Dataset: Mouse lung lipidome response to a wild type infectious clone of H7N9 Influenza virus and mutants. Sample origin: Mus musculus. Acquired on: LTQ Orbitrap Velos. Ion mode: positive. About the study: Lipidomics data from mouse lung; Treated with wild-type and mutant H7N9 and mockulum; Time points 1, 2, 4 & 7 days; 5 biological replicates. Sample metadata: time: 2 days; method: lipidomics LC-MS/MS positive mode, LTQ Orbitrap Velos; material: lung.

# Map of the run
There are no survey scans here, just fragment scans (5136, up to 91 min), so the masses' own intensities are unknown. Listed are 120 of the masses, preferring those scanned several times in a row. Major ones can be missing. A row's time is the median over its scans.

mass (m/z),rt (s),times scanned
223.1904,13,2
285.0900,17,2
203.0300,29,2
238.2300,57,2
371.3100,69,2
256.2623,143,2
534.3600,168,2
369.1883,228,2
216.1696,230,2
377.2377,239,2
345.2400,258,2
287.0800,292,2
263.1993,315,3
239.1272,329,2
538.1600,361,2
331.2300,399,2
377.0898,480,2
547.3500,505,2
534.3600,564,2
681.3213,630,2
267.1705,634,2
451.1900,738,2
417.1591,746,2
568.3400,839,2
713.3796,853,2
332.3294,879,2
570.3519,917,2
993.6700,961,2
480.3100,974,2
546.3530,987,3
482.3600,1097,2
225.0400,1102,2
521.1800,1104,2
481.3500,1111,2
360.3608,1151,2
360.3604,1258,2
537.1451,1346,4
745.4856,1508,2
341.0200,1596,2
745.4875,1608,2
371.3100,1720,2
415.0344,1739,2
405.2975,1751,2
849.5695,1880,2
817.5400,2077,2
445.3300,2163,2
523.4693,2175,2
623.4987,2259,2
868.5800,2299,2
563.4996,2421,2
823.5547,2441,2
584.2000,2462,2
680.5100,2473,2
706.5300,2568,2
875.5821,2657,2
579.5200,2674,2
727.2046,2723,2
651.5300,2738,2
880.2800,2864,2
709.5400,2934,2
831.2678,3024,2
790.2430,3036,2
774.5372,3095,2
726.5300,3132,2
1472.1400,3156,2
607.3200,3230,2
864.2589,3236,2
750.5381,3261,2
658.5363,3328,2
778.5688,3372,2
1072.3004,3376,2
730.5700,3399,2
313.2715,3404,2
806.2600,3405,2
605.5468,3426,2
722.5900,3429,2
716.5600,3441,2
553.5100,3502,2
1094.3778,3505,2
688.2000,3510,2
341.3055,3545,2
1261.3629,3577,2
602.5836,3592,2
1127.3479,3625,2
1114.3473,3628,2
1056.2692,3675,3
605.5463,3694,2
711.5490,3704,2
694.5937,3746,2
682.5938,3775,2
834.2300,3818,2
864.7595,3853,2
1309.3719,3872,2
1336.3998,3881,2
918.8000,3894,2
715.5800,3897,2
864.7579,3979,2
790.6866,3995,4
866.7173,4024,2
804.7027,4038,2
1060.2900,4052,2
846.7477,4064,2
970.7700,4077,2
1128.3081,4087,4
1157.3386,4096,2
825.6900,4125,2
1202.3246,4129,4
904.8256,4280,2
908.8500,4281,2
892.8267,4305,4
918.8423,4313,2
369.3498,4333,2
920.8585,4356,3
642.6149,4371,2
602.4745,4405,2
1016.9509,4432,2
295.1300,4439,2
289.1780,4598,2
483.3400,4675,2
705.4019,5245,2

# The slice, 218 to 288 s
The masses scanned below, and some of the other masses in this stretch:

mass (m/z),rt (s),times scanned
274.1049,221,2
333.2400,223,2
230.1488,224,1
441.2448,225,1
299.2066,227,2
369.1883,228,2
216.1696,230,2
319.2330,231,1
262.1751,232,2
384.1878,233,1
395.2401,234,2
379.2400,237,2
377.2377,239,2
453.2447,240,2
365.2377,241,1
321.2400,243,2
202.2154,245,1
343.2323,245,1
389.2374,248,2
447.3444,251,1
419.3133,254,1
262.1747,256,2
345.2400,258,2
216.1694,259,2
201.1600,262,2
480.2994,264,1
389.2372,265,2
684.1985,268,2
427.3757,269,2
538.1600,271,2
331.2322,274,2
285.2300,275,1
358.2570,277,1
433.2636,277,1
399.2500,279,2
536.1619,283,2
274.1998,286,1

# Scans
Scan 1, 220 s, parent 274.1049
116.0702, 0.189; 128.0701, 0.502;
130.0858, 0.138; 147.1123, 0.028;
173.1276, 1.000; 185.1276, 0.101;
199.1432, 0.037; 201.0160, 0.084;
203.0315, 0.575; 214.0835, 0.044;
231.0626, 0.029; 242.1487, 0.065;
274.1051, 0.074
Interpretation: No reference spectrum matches. Formula: undetermined. Fragments with one fitting formula: 130.0858 C6H12NO2+, 128.0701 C6H10NO2+, 116.0702 C5H10NO2+.

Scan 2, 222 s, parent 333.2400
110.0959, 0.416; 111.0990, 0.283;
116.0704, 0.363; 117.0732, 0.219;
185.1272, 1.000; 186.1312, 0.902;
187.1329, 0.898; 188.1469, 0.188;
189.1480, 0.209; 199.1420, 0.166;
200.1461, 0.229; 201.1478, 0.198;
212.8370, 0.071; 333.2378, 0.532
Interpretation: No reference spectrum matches. Formula: undetermined. Fragments with one fitting formula: 116.0704 C5H10NO2+, 110.0959 C7H12N+.

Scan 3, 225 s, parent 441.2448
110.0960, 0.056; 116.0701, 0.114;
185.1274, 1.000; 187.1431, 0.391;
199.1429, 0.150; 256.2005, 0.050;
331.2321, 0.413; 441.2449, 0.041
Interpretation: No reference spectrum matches. Formula: undetermined. Fragments with one fitting formula: 116.0701 C5H10NO2+, 110.0960 C7H12N+.

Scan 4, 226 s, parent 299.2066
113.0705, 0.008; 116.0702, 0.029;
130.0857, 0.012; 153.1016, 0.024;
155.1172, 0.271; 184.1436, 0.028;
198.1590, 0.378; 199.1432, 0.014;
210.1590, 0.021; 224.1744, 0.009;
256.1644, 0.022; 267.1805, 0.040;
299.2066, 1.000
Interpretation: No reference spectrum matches. Ranked ion formulas (unconfirmed): C14H27N4O3+ 0.65. Top candidate: [M+H]+ of C14H26N4O3. Assuming C14H27N4O3+: fragments: 267.1805 C13H23N4O2+, 256.1644 C12H22N3O3+, 210.1590 C11H20N3O+, 198.1590 C10H20N3O+, 184.1436 C9H18N3O+, 155.1172 C8H15N2O+, 153.1016 C8H13N2O+, 116.0702 C5H10NO2+. Precursor loses CH4O to 267.1805.

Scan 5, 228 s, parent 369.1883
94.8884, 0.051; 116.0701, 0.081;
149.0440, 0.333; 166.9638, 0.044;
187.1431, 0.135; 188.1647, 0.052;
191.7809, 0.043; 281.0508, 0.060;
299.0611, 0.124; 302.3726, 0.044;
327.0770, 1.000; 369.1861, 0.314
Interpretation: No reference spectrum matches. Formula: undetermined. Fragments with one fitting formula: 149.0440 C5H9O5+, 116.0701 C5H10NO2+.

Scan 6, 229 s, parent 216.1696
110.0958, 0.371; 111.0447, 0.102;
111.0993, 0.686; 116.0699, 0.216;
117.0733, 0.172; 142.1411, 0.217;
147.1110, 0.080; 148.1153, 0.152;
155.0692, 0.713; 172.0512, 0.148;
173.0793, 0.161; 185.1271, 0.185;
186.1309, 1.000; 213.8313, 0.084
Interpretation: Composition C10H22N3O2+; not identified further. A better scan would help confirm this. Much of the strong signal is not assigned to this ion.

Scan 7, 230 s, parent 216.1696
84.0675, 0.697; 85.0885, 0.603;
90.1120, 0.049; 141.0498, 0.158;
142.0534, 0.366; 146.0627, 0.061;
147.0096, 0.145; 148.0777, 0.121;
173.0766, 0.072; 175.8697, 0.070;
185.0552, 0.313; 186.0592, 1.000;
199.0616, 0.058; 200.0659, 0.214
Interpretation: Composition C10H22N3O2+; not identified further. A better scan would help confirm this. Much of the strong signal is not assigned to this ion.

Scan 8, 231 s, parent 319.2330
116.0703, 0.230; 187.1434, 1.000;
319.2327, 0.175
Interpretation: Ion C14H31N4O4+, likely [M+H]+ of C14H30N4O4; structure open.
Peak assignments:
319.2327 = precursor
187.1434 = C9H19N2O2+
116.0703 = C5H10NO2+
Ranked candidates for C14H30N4O4 [M+H]+:
COC(=O)NCCCNCCCCNCCCNC(=O)OC (in silico) (0.20)
not listed (0.80)

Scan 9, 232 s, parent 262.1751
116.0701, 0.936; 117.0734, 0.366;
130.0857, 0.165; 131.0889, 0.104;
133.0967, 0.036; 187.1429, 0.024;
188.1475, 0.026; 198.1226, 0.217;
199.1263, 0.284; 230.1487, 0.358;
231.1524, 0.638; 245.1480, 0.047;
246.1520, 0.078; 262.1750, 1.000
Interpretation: Best ion formula, uncertain: C11H24N3O4+. A better scan would help confirm this.
Peak assignments:
262.1750 = precursor
245.1480 = C11H21N2O4+
230.1487 = C10H20N3O3+
198.1226 = C9H16N3O2+
130.0857 = C6H12NO2+
116.0701 = C5H10NO2+
Ranked candidates for C11H23N3O4 [M+H]+:
COC(=O)NCCCCNCCCNC(=O)OC (in silico) (0.12)
not listed (0.88)

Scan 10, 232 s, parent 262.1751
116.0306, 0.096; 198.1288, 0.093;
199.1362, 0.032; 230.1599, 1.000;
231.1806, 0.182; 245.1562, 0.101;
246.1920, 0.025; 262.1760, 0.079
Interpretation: Best ion formula, uncertain: C11H24N3O4+. A better scan would help confirm this. Much of the strong signal is not assigned to this ion.

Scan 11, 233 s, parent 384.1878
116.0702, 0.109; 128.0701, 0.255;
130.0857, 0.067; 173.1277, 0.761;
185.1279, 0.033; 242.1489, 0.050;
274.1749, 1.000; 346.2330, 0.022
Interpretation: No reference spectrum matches. Formula: undetermined. Fragments with one fitting formula: 173.1277 C8H17N2O2+, 130.0857 C6H12NO2+, 128.0701 C6H10NO2+, 116.0702 C5H10NO2+.

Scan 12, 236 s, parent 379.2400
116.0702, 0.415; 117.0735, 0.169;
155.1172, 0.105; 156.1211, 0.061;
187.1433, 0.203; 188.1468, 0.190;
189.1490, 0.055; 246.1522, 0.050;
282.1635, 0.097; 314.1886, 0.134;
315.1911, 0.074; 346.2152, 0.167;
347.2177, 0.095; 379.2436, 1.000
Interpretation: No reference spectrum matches. Formula: undetermined. Fragments with one fitting formula: 155.1172 C8H15N2O+, 116.0702 C5H10NO2+.

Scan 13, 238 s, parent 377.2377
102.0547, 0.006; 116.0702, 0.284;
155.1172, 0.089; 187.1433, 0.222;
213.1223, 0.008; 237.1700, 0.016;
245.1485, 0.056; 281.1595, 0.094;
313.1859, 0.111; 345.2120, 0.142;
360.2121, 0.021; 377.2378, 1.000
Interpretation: [M+H]+ of C16H32N4O6; best candidate, uncertain: COC(=O)NCCCNCCCCN(CCCNC(=O)OC)C(=O)OC.
Peak assignments:
377.2378 = precursor
360.2121 = C16H30N3O6+
345.2120 = C15H29N4O5+
313.1859 = C14H25N4O4+
281.1595 = C13H21N4O3+
245.1485 = C11H21N2O4+
187.1433 = C9H19N2O2+
155.1172 = C8H15N2O+
116.0702 = C5H10NO2+
Ranked candidates for C16H32N4O6 [M+H]+:
COC(=O)NCCCNCCCCN(CCCNC(=O)OC)C(=O)OC (0.70)
not listed (0.30)

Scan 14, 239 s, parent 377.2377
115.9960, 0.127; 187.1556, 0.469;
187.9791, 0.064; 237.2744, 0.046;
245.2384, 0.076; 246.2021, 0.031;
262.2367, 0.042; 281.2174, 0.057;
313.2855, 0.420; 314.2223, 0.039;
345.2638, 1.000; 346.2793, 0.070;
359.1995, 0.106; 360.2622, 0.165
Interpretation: Best ion formula, uncertain: C16H33N4O6+. A better scan would help confirm this. Much of the strong signal is not assigned to this ion.

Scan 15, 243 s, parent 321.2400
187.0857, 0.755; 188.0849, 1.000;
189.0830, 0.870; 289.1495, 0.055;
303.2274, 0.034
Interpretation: Best ion formula, uncertain: C20H33O3+. A better scan would help confirm this. Much of the strong signal is not assigned to this ion.

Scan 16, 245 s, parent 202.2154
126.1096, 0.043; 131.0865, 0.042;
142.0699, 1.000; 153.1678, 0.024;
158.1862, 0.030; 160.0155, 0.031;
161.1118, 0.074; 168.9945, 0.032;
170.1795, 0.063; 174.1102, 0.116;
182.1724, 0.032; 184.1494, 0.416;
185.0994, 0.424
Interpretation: Best ion formula, uncertain: C12H28NO+. Much of the strong signal is not assigned to this ion.

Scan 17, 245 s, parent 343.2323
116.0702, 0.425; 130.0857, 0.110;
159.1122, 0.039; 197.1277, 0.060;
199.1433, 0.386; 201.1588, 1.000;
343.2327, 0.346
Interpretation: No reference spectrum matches. Ranked ion formulas (unconfirmed): C16H31N4O4+ 0.64. Top candidate: [M+H]+ of C16H30N4O4. Assuming C16H31N4O4+: fragments: 201.1588 C10H21N2O2+, 199.1433 C10H19N2O2+, 197.1277 C10H17N2O2+, 130.0857 C6H12NO2+, 116.0702 C5H10NO2+.

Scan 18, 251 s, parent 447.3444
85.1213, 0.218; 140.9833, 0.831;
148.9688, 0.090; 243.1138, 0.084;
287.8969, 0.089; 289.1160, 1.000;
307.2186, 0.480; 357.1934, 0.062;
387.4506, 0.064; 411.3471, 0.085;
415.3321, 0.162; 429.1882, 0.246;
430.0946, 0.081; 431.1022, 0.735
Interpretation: Best ion formula, uncertain: C28H47O4+. Much of the strong signal is not assigned to this ion.

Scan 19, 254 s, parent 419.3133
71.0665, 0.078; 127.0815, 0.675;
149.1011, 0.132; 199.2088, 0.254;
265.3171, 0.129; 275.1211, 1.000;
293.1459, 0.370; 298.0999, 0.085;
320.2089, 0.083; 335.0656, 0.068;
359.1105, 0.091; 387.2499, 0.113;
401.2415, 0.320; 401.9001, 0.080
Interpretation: Best ion formula, uncertain: C26H43O4+. A better scan would help confirm this. Much of the strong signal is not assigned to this ion.

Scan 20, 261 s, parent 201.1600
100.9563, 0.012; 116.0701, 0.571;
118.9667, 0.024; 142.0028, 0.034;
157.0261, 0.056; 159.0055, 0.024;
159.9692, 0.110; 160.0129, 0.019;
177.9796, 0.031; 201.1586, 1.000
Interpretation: Ion C10H21N2O2+, likely [M+H]+ of C10H20N2O2; structure open.
Peak assignments:
201.1586 = precursor
116.0701 = C5H10NO2+

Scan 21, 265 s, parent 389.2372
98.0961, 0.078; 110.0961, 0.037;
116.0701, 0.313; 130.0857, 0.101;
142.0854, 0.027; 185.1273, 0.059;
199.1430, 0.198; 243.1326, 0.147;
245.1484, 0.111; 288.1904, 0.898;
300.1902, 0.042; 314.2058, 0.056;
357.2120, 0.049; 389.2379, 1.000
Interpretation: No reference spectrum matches. Ranked ion formulas (unconfirmed): C17H33N4O6+ 0.49. Fragments with one fitting formula: 130.0857 C6H12NO2+, 116.0701 C5H10NO2+, 98.0961 C6H12N+.

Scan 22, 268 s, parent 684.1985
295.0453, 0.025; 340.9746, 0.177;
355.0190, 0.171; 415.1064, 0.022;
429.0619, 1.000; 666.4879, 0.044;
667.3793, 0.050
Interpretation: Likely siloxane background ion. A better scan would help confirm this.

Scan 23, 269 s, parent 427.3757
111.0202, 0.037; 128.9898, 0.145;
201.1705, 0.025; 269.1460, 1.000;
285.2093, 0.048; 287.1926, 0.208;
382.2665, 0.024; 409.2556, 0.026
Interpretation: Composition C26H51O4+; not identified further. A better scan would help confirm this. Much of the strong signal is not assigned to this ion.

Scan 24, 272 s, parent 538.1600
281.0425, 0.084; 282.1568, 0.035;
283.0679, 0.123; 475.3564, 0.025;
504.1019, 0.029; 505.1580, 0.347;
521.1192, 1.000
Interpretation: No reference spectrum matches. Ranked ion formulas (unconfirmed): C25H27F3N3O5S+ 0.51. Top candidate: [M+H]+ of C25H26F3N3O5S.

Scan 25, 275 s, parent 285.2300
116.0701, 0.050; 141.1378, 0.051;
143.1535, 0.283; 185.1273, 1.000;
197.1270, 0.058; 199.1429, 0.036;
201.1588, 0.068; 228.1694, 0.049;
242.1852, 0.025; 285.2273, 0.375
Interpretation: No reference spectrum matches. Formula: undetermined. Fragments with one fitting formula: 143.1535 C8H19N2+, 141.1378 C8H17N2+.

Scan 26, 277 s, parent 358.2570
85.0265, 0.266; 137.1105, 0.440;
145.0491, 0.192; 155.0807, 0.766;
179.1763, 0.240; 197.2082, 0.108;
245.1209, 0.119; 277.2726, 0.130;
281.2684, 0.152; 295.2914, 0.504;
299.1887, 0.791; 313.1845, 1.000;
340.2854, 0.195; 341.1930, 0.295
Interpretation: Composition C19H36NO5+; not identified further. A better scan would help confirm this. Much of the strong signal is not assigned to this ion.

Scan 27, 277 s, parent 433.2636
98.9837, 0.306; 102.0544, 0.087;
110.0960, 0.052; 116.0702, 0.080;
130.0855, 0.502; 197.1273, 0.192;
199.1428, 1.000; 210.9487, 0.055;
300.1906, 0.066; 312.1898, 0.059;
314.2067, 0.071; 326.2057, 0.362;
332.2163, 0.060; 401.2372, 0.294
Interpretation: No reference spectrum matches. Formula: undetermined. Precursor loses CH4O to 401.2372. Fragments with one fitting formula: 130.0855 C6H12NO2+, 116.0702 C5H10NO2+, 110.0960 C7H12N+, 102.0544 C4H8NO2+.

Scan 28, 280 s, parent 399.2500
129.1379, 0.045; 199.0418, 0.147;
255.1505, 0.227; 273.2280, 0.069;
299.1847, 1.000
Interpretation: Composition C18H40O7P+; not identified further. A better scan would help confirm this.

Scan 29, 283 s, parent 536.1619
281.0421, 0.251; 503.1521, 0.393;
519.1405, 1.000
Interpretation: Likely siloxane background ion. A better scan would help confirm this.

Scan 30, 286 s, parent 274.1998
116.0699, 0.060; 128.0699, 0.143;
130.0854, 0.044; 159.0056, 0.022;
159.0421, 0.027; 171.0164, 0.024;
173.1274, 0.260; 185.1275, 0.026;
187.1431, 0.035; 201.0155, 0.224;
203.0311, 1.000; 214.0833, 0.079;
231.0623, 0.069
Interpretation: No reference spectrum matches. Formula: undetermined. Fragments with one fitting formula: 128.0699 C6H10NO2+, 116.0699 C5H10NO2+.

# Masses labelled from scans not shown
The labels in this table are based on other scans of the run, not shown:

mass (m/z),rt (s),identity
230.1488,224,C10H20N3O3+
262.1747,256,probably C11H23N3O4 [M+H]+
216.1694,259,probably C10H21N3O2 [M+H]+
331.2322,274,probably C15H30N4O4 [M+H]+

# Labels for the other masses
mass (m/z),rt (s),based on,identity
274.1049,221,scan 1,unknown
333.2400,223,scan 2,unknown
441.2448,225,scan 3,unknown
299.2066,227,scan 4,unknown
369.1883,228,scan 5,unknown
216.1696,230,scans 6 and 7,probably C10H22N3O2+ (the spectrum may be mixed)
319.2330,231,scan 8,probably C14H30N4O4 [M+H]+
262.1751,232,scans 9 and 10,tentatively C11H24N3O4+
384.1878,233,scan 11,unknown
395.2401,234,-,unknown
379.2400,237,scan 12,unknown
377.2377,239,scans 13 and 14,"tentatively COC(=O)NCCCNCCCCN(CCCNC(=O)OC)C(=O)OC, C16H32N4O6 [M+H]+"
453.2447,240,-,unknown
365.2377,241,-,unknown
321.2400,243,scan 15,tentatively C20H33O3+ (the spectrum may be mixed)
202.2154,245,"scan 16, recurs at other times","tentatively C12H28NO+ (the spectrum may be mixed) (perhaps background, or a peak's tail)"
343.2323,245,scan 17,unknown
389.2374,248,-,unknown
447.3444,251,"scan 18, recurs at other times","tentatively C28H47O4+ (the spectrum may be mixed) (perhaps background, or a peak's tail)"
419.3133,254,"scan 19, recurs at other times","tentatively C26H43O4+ (the spectrum may be mixed) (perhaps background, or a peak's tail)"
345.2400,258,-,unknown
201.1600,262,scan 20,probably C10H20N2O2 [M+H]+
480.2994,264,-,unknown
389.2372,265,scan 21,unknown
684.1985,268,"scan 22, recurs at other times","probably a siloxane background ion (perhaps background, or a peak's tail)"
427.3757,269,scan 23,probably C26H51O4+ (the spectrum may be mixed)
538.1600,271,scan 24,unknown
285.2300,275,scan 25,unknown
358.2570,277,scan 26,probably C19H36NO5+ (the spectrum may be mixed)
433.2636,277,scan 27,unknown
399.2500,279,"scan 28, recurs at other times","probably C18H40O7P+ (perhaps background, or a peak's tail)"
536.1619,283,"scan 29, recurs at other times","probably a siloxane background ion (perhaps background, or a peak's tail)"
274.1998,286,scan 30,unknown